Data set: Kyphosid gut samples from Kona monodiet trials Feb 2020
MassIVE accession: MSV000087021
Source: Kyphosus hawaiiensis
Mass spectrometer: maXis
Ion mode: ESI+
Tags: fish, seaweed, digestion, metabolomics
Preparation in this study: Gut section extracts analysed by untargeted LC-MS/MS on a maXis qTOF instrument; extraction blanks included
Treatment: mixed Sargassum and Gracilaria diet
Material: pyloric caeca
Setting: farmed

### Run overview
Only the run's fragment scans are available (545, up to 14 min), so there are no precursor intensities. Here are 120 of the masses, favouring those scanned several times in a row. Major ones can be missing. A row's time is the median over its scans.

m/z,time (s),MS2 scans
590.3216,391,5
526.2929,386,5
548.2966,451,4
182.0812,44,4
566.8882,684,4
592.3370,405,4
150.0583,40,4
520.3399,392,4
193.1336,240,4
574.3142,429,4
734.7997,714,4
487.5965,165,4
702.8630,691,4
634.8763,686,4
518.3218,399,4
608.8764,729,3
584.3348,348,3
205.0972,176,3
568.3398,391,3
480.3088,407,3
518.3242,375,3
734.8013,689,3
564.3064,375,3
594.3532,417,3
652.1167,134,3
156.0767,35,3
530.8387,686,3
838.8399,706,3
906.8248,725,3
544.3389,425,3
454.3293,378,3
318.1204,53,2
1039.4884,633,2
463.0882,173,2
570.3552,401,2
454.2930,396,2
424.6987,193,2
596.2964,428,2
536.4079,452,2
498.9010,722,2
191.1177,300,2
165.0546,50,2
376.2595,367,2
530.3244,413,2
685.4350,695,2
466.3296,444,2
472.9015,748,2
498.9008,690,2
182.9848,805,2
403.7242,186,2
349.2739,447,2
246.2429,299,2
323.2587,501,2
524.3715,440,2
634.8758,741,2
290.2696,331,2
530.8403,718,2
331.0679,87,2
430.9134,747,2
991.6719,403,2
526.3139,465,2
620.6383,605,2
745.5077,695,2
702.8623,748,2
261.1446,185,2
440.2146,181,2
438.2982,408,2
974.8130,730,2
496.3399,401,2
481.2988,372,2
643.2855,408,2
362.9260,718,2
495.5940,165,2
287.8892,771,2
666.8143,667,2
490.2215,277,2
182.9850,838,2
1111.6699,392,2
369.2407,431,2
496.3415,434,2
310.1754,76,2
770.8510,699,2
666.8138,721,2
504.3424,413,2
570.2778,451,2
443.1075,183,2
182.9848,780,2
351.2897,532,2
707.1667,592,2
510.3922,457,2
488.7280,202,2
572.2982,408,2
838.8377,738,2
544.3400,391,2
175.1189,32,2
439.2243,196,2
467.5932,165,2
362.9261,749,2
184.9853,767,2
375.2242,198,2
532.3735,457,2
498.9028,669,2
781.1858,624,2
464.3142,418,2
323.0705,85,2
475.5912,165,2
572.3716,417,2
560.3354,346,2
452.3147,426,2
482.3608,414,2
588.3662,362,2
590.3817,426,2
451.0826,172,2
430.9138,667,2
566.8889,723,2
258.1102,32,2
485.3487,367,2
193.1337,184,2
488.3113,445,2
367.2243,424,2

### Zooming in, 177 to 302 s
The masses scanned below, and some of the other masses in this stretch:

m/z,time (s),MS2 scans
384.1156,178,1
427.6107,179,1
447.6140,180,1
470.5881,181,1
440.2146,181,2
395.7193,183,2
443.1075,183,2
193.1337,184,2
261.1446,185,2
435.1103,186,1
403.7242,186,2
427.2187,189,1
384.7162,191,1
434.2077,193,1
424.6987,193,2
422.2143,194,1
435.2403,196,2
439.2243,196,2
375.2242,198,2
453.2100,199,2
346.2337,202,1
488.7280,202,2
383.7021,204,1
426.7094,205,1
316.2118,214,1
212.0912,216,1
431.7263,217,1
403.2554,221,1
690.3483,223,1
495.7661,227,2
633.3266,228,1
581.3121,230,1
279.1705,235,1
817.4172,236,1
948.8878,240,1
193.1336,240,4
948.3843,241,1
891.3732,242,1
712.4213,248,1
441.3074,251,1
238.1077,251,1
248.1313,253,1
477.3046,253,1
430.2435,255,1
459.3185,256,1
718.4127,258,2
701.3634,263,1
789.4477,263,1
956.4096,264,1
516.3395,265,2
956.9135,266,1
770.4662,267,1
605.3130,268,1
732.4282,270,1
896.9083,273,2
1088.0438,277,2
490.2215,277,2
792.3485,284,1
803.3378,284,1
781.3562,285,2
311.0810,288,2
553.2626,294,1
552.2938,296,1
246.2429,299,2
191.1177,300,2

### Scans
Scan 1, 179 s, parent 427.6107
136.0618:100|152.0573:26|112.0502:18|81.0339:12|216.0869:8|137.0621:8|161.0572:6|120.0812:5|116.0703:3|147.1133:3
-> Low-mass fragments fit 136.0618 C5H6N5+, 112.0502 C4H6N3O+, 81.0339 C5H5O+. Possible markers: 136.0618 (protonated adenine).

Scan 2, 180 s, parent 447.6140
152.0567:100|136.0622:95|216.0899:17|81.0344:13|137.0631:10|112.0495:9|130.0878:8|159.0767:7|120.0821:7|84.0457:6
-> Low-mass fragments fit 159.0767 C6H11N2O3+, 136.0622 C5H6N5+. Possible markers: 136.0622 (protonated adenine).

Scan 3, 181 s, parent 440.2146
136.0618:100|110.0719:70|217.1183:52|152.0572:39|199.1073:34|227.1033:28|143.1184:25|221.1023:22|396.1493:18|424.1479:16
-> Low-mass fragments fit 143.1184 C7H15N2O+, 136.0618 C5H6N5+, 110.0719 C5H8N3+. Possible markers: 136.0618 (protonated adenine), 110.0719 (histidine immonium). Formula candidates: C19H30N5O7+, score 0.08.

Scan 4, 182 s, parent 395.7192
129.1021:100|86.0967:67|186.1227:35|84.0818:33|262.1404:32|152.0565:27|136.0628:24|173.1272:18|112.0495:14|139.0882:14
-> Low-mass fragments fit 129.1021 C6H13N2O+, 86.0967 C5H12N+. Possible markers: 86.0967 (leucine or isoleucine immonium).

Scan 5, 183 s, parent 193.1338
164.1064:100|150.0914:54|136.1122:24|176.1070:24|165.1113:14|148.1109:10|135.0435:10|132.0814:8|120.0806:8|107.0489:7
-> Mass differences fit NH3 to 176.1070. Tentative composition C11H17N2O+. This spectrum alone may not be enough to confirm it. Estimated probability 0.69.

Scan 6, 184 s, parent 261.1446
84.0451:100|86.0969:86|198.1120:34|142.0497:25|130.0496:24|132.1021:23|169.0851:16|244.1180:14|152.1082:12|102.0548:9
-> gamma-Glutamylleucine, CC(C)CC(NC(=O)CCC(N)C(=O)O)C(=O)O or a close isomer (C11H20N2O5, [M+H]+). Estimated probability 0.91. Likely class: Carboxylic acids and derivatives.
Structure candidates for C11H20N2O5 [M+H]+, most likely first:
gamma-Glutamylleucine, CC(C)CC(NC(=O)CCC(N)C(=O)O)C(=O)O, p=0.48
gamma-Glu-Ile, CCC(C)C(NC(=O)CCC(N)C(=O)O)C(=O)O, p=0.05
CC(C)CC(NC(CCC(N)=O)C(=O)O)C(=O)O, p=0.04
Glu-Leu, CC(C)CC(NC(=O)C(N)CCC(=O)O)C(=O)O, p=0.03
none of these, p=0.40

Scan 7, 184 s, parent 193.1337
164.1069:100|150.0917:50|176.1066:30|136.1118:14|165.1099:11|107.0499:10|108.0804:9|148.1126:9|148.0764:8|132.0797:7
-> Assigned ions: 176.1066 C11H14NO+, 164.1069 C10H14NO+, 150.0917 C9H12NO+. Ion C11H17N2O+, likely [M+H]+ of C11H16N2O; structure open. Estimated probability 0.92.

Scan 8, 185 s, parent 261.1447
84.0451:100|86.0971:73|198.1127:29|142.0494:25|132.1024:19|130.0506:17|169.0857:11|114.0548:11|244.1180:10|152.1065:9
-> Fragment formulas: 198.1127 C10H16NO3+, 142.0494 C6H8NO3+, 132.1024 C6H14NO2+, 130.0506 C5H8NO3+, 86.0971 C5H12N+, 84.0451 C4H6NO+. gamma-Glutamylleucine, CC(C)CC(NC(=O)CCC(N)C(=O)O)C(=O)O or a close isomer (C11H20N2O5, [M+H]+). Estimated probability 0.91.
Structure candidates for C11H20N2O5 [M+H]+, most likely first:
gamma-Glutamylleucine, CC(C)CC(NC(=O)CCC(N)C(=O)O)C(=O)O, p=0.48
gamma-Glu-Ile, CCC(C)C(NC(=O)CCC(N)C(=O)O)C(=O)O, p=0.05
CC(C)CC(NC(CCC(N)=O)C(=O)O)C(=O)O, p=0.04
Glu-Leu, CC(C)CC(NC(=O)C(N)CCC(=O)O)C(=O)O, p=0.03
none of these, p=0.40

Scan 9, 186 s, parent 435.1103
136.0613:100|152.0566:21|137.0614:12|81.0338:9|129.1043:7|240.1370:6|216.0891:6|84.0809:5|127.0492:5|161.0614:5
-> Low-mass fragments fit 84.0809 C5H10N+, 81.0338 C5H5O+.

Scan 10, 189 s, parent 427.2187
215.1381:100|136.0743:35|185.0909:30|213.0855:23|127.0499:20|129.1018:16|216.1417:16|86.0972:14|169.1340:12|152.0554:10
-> Low-mass fragments fit 169.1340 C9H17N2O+, 127.0499 C5H7N2O2+.

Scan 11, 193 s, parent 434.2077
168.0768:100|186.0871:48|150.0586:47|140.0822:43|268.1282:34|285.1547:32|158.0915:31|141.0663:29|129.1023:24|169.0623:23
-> Peaks explained: 186.0871 C7H12N3O3+, 168.0768 C7H10N3O2+, 150.0586 C5H12NO2S+. Ion C17H32N5O6S+, likely [M+H]+ of C17H31N5O6S; structure open. Estimated probability 0.97.
Structure candidates for C17H31N5O6S [M+H]+, most likely first:
CSCCC(NC(=O)C(NC(=O)CNC(=O)C(N)CCC(N)=O)C(C)C)C(=O)O (in silico), p=0.20
none of these, p=0.80

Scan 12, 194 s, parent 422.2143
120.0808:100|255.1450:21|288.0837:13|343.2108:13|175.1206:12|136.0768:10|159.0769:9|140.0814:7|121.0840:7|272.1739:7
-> Low-mass fragments fit 159.0769 C6H11N2O3+, 120.0808 C8H10N+. Possible markers: 120.0808 (phenylalanine immonium).

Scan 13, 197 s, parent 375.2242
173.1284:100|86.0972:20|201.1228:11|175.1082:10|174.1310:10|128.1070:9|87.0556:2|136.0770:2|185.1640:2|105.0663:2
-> Assigned product ions: 201.1228 C9H17N2O3+, 173.1284 C8H17N2O2+, 86.0972 C5H12N+. Ion C16H31N4O6+, likely [M+H]+ of C16H30N4O6; structure open. Estimated probability 0.97.

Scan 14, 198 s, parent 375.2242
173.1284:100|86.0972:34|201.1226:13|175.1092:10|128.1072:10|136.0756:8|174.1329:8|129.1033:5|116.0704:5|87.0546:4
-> Peaks explained: 173.1284 C8H17N2O2+, 136.0756 C8H10NO+, 128.1072 C7H14NO+, 86.0972 C5H12N+. Ion C16H31N4O6+, likely [M+H]+ of C16H30N4O6; structure open. Estimated probability 0.96.

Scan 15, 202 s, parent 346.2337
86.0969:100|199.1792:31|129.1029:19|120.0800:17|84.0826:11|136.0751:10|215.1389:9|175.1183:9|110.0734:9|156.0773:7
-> Low-mass fragments fit 156.0773 C6H10N3O2+, 129.1029 C6H13N2O+, 86.0969 C5H12N+. Possible markers: 86.0969 (leucine or isoleucine immonium).

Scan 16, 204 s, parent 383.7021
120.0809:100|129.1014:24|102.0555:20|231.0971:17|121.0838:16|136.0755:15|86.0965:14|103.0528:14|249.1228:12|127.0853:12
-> Low-mass fragments fit 136.0755 C8H10NO+, 120.0809 C8H10N+, 102.0555 C4H8NO2+, 86.0965 C5H12N+. Possible markers: 136.0755 (tyrosine immonium), 120.0809 (phenylalanine immonium).

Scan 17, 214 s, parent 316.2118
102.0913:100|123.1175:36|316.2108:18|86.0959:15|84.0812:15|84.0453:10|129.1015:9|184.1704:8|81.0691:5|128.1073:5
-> Fragment formulas: 123.1175 C9H15+, 102.0913 C5H12NO+. Ion C16H30NO5+, likely [M+H]+ of C16H29NO5; structure open. Estimated probability 0.95.
Structure candidates for C16H29NO5 [M+H]+, most likely first:
COC(=O)CCC(=O)OCCN1C(C)(C)CC(O)CC1(C)C, p=0.10
CC1(C)CC(OC(=O)CCCC(=O)O)CC(C)(C)N1CCO (in silico), p=0.04
COC(=O)CCC(=O)OC1CC(C)(C)N(CCO)C(C)(C)C1 (in silico), p=0.04
none of these, p=0.82

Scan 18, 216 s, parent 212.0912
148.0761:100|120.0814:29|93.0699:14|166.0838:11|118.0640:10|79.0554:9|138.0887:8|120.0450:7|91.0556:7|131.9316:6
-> Mass differences fit CH2O2 + H2O to 148.0761. Formula candidates: C10H14NO4+, score 0.56. Top candidate: [M+H]+ of C10H13NO4. If C10H14NO4+: assigned product ions: 148.0761 C9H10NO+, 120.0814 C8H10N+, 120.0450 C7H6NO+, 93.0699 C7H9+, 79.0554 C6H7+.

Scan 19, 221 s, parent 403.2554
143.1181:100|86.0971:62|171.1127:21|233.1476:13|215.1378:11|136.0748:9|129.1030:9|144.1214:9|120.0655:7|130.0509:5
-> Peaks explained: 143.1181 C7H15N2O+, 86.0971 C5H12N+. Ion C18H35N4O6+, likely [M+H]+ of C18H34N4O6; structure open. Estimated probability 0.99.

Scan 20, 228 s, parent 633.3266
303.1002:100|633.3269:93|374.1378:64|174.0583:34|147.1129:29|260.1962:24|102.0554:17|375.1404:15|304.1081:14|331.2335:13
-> Assigned product ions: 374.1378 C15H24N3O6S+, 174.0583 C7H12NO2S+, 147.1129 C6H15N2O2+. Ion C27H49N6O9S+, likely [M+H]+ of C27H48N6O9S; structure open. Estimated probability 0.79.

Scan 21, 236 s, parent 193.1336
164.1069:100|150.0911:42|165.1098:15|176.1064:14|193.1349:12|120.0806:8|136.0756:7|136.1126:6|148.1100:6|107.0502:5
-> Fragments: 176.1064 C11H14NO+, 164.1069 C10H14NO+, 150.0911 C9H12NO+, 136.1126 C9H14N+, 136.0756 C8H10NO+, 120.0806 C8H10N+. Ion C11H17N2O+, likely [M+H]+ of C11H16N2O; structure open. Estimated probability 0.91.

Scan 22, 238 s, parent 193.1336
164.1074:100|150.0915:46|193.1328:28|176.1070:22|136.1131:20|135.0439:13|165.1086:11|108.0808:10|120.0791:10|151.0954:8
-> Assigned product ions: 176.1070 C11H14NO+, 164.1074 C10H14NO+, 150.0915 C9H12NO+, 136.1131 C9H14N+. Ion C11H17N2O+, likely [M+H]+ of C11H16N2O; structure open. Estimated probability 0.91.

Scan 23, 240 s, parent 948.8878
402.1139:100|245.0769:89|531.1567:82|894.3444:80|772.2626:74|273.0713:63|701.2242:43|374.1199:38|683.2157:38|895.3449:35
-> No confident match or formula.

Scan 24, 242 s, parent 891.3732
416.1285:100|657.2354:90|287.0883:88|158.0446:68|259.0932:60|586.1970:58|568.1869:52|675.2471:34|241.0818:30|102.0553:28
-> Low-mass fragments fit 102.0553 C4H8NO2+.

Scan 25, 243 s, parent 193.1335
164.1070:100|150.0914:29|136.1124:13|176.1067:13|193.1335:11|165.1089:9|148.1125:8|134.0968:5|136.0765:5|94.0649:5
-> Peaks explained: 164.1070 C10H14NO+, 150.0914 C9H12NO+. Ion C11H17N2O+, likely [M+H]+ of C11H16N2O; structure open. Estimated probability 0.93.

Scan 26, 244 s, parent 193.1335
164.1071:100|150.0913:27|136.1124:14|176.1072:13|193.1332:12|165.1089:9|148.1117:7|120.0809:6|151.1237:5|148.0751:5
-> Ion C11H17N2O+, likely [M+H]+ of C11H16N2O; structure open. Estimated probability 0.93.

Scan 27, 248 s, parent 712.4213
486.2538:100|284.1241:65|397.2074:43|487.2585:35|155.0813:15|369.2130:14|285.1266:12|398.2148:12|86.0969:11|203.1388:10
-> Peaks explained: 486.2538 C16H36N7O10+, 397.2074 C17H33O10+, 284.1241 C12H18N3O5+, 203.1388 C9H19N2O3+, 155.0813 C7H11N2O2+, 86.0969 C5H12N+. Ion C33H58N7O10+, likely [M+H]+ of C33H57N7O10; structure open. Estimated probability 0.92. Likely class: Carboxylic acids and derivatives.

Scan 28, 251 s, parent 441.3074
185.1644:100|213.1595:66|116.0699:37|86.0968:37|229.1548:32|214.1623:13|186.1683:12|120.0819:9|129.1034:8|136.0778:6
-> Assigned product ions: 213.1595 C11H21N2O2+, 185.1644 C10H21N2O+. Ion C22H41N4O5+, likely [M+H]+ of C22H40N4O5; structure open. Estimated probability 0.98.

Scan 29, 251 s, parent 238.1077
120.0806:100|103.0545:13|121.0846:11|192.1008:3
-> Fragments: 120.0806 C8H10N+, 103.0545 C8H7+. C12H15NO4, seen as [M+H]+; assigned to N-lactoyl-phenylalanine, CC(O)C(=O)NC(Cc1ccccc1)C(=O)O. Estimated probability 0.93.
Structure candidates for C12H15NO4 [M+H]+, most likely first:
N-lactoyl-phenylalanine, CC(O)C(=O)NC(Cc1ccccc1)C(=O)O, p=0.93
none of these, p=0.07

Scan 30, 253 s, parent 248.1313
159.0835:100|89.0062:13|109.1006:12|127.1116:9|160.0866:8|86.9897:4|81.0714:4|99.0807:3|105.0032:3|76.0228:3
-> Peaks explained: 159.0835 C8H15OS+, 127.1116 C8H15O+, 109.1006 C8H13+, 89.0062 C3H5OS+, 86.9897 C3H3OS+. Ion formula C11H22NO3S+; adduct and structure open. Estimated probability 0.97.

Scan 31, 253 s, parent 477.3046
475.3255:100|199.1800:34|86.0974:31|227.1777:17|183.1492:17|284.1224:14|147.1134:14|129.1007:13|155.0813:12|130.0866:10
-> Ion C23H42N4NaO5+, likely [M+Na]+ of C23H42N4O5; structure open. Estimated probability 0.83. Likely class: Polypeptides. Another ion of the same compound would help confirm this.

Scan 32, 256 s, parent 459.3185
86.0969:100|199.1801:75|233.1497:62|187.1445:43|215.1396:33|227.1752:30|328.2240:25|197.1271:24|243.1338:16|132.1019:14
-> Ion C22H43N4O6+, likely [M+H]+ of C22H42N4O6; structure open. Estimated probability 0.97. Likely class: Polypeptides.

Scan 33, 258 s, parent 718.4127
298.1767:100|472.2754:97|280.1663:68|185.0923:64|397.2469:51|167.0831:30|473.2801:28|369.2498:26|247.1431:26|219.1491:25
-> Assigned product ions: 298.1767 C14H24N3O4+, 280.1663 C14H22N3O3+, 185.0923 C8H13N2O3+. Ion C35H56N7O9+, likely [M+H]+ of C35H55N7O9; structure open. Estimated probability 0.95.
Structure candidates for C35H55N7O9 [M+H]+, most likely first:
CC(C)CC(NC(=O)C(CO)NC(=O)C1CCCN1C(=O)C(Cc1ccccc1)NC(=O)C(N)C(C)C)C(=O)NC(C(=O)NCC(=O)O)C(C)C (in silico), p=0.14
none of these, p=0.86

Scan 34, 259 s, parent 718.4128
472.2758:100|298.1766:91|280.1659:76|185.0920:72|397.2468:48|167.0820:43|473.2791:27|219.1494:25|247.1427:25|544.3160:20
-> Fragment formulas: 472.2758 C21H38N5O7+, 298.1766 C14H24N3O4+, 280.1659 C14H22N3O3+. Ion C35H56N7O9+, likely [M+H]+ of C35H55N7O9; structure open. Estimated probability 0.95. Likely class: Polypeptides.
Structure candidates for C35H55N7O9 [M+H]+, most likely first:
CC(C)CC(NC(=O)C(CO)NC(=O)C1CCCN1C(=O)C(Cc1ccccc1)NC(=O)C(N)C(C)C)C(=O)NC(C(=O)NCC(=O)O)C(C)C (in silico), p=0.14
none of these, p=0.86

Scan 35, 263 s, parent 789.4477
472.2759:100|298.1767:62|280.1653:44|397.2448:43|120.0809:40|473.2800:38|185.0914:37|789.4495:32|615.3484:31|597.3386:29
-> Assigned product ions: 298.1767 C14H24N3O4+, 280.1653 C14H22N3O3+, 120.0809 C8H10N+. Ion C38H61N8O10+, likely [M+H]+ of C38H60N8O10; structure open. Estimated probability 0.96.

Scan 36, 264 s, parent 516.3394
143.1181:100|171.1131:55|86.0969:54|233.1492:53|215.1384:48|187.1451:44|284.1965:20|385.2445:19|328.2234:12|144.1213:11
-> Fragment formulas: 233.1492 C10H21N2O4+, 171.1131 C8H15N2O2+, 143.1181 C7H15N2O+, 86.0969 C5H12N+. Ion C24H46N5O7+, likely [M+H]+ of C24H45N5O7; structure open. Estimated probability 0.96.

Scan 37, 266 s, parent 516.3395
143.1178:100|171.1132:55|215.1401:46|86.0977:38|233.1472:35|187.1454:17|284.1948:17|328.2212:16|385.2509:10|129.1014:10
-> Peaks explained: 215.1401 C10H19N2O3+, 171.1132 C8H15N2O2+, 143.1178 C7H15N2O+. Ion C24H46N5O7+, likely [M+H]+ of C24H45N5O7; structure open. Estimated probability 0.95. Likely class: Carboxylic acids and derivatives.

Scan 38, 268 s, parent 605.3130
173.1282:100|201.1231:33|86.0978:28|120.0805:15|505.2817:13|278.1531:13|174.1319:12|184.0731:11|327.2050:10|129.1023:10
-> Low-mass fragments fit 129.1023 C6H13N2O+, 120.0805 C8H10N+.

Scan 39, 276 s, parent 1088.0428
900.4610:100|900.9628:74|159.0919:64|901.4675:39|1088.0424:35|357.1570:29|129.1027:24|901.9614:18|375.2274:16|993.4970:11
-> Low-mass fragments fit 159.0919 C10H11N2+, 129.1027 C6H13N2O+. Possible markers: 159.0919 (tryptophan immonium).

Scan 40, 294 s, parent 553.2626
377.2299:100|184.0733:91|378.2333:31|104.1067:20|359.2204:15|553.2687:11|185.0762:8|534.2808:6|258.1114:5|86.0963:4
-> Mass differences fit C6H8O6 to 377.2299. Low-mass fragments fit 104.1067 C5H14NO+. Possible markers: 104.1067 (choline).

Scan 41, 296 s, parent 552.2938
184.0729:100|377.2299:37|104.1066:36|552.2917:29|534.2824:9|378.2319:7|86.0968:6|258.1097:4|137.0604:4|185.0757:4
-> Low-mass fragments fit 104.1066 C5H14NO+, 86.0968 C5H12N+. Possible markers: 104.1066 (choline).

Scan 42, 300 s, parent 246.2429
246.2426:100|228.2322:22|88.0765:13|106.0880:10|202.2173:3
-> Assigned product ions: 228.2322 C14H30NO+, 202.2173 C12H28NO+, 88.0765 C4H10NO+. Ion formula C14H32NO2+; adduct and structure open. Estimated probability 1.00.
Structure candidates, most likely first:
2-[decyl(2-hydroxyethyl)amino]ethanol, CCCCCCCCCCN(CCO)CCO as [M+H]+, p=0.16
Myristic acid, CCCCCCCCCCCCCC(=O)O as [M+NH4]+, p=0.06
none of these, p=0.78

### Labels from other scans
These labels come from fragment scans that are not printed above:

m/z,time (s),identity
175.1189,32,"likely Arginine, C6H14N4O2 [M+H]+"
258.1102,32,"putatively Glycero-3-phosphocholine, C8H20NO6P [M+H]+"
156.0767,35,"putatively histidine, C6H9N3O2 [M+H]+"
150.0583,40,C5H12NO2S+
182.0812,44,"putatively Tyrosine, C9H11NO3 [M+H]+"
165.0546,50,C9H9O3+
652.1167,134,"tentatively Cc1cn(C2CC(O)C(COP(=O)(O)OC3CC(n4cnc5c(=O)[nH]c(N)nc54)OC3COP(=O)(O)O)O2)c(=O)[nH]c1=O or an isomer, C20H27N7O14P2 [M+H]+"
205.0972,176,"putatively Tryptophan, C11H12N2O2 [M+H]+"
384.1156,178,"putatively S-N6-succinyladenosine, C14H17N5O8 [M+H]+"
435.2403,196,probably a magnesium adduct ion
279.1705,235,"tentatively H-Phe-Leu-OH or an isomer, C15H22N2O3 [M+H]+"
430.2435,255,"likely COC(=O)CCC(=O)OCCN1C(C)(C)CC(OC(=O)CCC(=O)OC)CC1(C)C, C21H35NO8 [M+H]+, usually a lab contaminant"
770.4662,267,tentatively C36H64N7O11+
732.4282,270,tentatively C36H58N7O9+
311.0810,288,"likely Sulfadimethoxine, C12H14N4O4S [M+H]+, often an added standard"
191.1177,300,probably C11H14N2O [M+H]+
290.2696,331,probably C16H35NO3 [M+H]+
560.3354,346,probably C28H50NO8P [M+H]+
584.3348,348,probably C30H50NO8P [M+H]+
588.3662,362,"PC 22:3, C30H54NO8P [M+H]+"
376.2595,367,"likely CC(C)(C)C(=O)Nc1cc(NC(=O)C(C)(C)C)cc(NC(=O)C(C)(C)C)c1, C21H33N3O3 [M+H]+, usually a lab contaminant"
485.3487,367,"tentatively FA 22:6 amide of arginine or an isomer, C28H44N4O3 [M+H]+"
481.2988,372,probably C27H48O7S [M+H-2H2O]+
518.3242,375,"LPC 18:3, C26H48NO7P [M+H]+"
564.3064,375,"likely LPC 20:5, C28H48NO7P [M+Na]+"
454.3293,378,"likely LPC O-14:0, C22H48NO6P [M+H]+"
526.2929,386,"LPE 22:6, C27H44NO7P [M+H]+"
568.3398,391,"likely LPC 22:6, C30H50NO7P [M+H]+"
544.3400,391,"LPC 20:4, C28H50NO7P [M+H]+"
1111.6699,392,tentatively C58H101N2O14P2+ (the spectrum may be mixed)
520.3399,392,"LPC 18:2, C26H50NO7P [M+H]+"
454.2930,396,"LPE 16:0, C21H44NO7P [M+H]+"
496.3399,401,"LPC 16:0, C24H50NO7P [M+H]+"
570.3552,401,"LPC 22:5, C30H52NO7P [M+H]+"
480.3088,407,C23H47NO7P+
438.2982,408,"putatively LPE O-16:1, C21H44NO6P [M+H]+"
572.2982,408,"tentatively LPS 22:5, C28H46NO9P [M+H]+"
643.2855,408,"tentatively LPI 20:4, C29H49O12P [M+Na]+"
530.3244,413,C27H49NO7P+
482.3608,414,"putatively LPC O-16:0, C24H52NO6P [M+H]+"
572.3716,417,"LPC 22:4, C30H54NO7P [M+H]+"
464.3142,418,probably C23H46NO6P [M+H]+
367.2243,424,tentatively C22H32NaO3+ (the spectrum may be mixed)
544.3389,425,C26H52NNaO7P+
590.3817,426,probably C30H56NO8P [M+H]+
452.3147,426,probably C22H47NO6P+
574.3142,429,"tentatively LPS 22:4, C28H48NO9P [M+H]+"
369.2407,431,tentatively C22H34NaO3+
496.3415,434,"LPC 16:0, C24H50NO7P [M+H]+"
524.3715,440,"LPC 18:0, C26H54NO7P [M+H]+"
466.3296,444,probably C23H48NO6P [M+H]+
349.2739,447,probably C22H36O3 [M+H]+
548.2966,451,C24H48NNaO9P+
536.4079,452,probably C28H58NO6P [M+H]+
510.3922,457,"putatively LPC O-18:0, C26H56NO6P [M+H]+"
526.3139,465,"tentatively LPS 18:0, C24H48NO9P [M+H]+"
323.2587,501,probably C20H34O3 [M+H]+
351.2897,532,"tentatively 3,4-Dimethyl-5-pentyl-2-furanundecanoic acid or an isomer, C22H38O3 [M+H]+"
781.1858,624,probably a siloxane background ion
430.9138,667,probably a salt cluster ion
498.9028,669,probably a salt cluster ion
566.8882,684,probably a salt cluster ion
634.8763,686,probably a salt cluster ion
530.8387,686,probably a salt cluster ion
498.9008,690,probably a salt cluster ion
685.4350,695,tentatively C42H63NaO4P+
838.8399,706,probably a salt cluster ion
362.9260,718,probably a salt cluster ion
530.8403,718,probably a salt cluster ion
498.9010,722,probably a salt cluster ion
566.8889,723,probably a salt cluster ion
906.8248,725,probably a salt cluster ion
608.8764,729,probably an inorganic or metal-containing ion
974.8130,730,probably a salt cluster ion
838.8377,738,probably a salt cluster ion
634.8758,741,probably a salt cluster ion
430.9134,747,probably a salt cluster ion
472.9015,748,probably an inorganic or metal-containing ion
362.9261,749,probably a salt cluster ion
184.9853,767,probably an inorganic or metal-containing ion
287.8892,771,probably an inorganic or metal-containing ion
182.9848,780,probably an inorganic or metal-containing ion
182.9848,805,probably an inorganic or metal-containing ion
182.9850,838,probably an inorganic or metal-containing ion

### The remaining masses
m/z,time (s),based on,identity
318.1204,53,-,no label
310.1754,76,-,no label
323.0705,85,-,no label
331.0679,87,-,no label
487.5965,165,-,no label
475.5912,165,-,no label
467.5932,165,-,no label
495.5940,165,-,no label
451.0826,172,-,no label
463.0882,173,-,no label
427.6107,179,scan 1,no label
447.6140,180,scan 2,no label
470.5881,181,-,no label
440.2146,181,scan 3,no label
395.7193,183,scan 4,no label
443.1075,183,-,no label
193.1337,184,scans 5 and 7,probably C11H16N2O [M+H]+
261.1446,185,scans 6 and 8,"gamma-Glutamylleucine or an isomer, C11H20N2O5 [M+H]+"
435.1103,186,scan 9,no label
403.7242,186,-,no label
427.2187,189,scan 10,no label
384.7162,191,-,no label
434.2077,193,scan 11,probably C17H31N5O6S [M+H]+
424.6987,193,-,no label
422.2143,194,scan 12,no label
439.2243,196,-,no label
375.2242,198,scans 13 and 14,probably C16H30N4O6 [M+H]+
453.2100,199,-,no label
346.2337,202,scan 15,no label
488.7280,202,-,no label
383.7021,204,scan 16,no label
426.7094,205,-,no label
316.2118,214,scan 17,probably C16H29NO5 [M+H]+
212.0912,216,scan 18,no label
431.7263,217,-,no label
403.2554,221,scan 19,probably C18H34N4O6 [M+H]+
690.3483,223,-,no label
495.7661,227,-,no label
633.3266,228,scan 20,probably C27H48N6O9S [M+H]+
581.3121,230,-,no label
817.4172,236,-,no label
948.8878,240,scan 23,no label
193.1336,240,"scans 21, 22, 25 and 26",probably C11H16N2O [M+H]+
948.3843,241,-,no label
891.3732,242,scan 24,no label
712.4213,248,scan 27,probably C33H57N7O10 [M+H]+
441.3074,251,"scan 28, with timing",probably [M+H-H2O]+ of the molecule that gives 459.3185 (C22H42N4O6)
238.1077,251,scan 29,"N-lactoyl-phenylalanine, C12H15NO4 [M+H]+"
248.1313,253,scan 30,C11H22NO3S+
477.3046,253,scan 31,probably C23H42N4O5 [M+Na]+
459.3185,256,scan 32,probably C22H42N4O6 [M+H]+
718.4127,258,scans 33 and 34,probably C35H55N7O9 [M+H]+
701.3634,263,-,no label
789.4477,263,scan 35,probably C38H60N8O10 [M+H]+
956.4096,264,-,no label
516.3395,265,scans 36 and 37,probably C24H45N5O7 [M+H]+
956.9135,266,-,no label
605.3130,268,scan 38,no label
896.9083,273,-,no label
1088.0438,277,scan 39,no label
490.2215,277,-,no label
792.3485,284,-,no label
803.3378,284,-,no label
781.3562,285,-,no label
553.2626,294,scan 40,no label
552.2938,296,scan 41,no label
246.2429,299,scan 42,C14H32NO2+
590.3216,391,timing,probably [M+Na]+ of the molecule that gives 568.3398 (likely LPC 22:6)
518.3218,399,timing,probably [M+Na]+ of the molecule that gives 496.3399 (LPC 16:0)
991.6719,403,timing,probably [2M+H]+ of the molecule that gives 496.3399 (LPC 16:0)
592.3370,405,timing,probably [M+Na]+ of the molecule that gives 570.3552 (LPC 22:5)
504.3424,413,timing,probably [M+Na]+ of the molecule that gives 482.3608 (putatively LPC O-16:0)
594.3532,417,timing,probably [M+Na]+ of the molecule that gives 572.3716 (LPC 22:4)
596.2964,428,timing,probably [M+Na]+ of the molecule that gives 574.3142 (tentatively LPS 22:4)
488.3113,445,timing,probably [M+Na]+ of the molecule that gives 466.3296 (C23H48NO6P)
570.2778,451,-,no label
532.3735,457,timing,probably [M+Na]+ of the molecule that gives 510.3922 (putatively LPC O-18:0)
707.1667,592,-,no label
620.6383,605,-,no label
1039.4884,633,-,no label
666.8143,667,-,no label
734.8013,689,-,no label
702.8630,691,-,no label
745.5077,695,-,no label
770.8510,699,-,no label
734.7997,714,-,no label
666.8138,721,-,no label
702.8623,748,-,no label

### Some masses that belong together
- At 256 s, 2 masses probably come from one molecule, C22H42N4O6: 459.3185 [M+H]+ and 441.3074 [M+H-H2O]+.
- At 391 s, 2 masses probably come from one molecule, likely LPC 22:6 (C30H50NO7P): 568.3398 [M+H]+ and 590.3216 [M+Na]+.
- At 401 s, 3 masses probably come from one molecule, LPC 16:0 (C24H50NO7P): 496.3399 [M+H]+, 518.3218 [M+Na]+ and 991.6719 [2M+H]+.
- At 401 s, 2 masses probably come from one molecule, LPC 22:5 (C30H52NO7P): 570.3552 [M+H]+ and 592.3370 [M+Na]+.
- At 414 s, 2 masses probably come from one molecule, putatively LPC O-16:0 (C24H52NO6P): 482.3608 [M+H]+ and 504.3424 [M+Na]+.
- At 417 s, 2 masses probably come from one molecule, LPC 22:4 (C30H54NO7P): 572.3716 [M+H]+ and 594.3532 [M+Na]+.
- At 429 s, 2 masses probably come from one molecule, tentatively LPS 22:4 (C28H48NO9P): 574.3142 [M+H]+ and 596.2964 [M+Na]+.
- At 444 s, 2 masses probably come from one molecule, C23H48NO6P: 466.3296 [M+H]+ and 488.3113 [M+Na]+.
- At 457 s, 2 masses probably come from one molecule, putatively LPC O-18:0 (C26H56NO6P): 510.3922 [M+H]+ and 532.3735 [M+Na]+.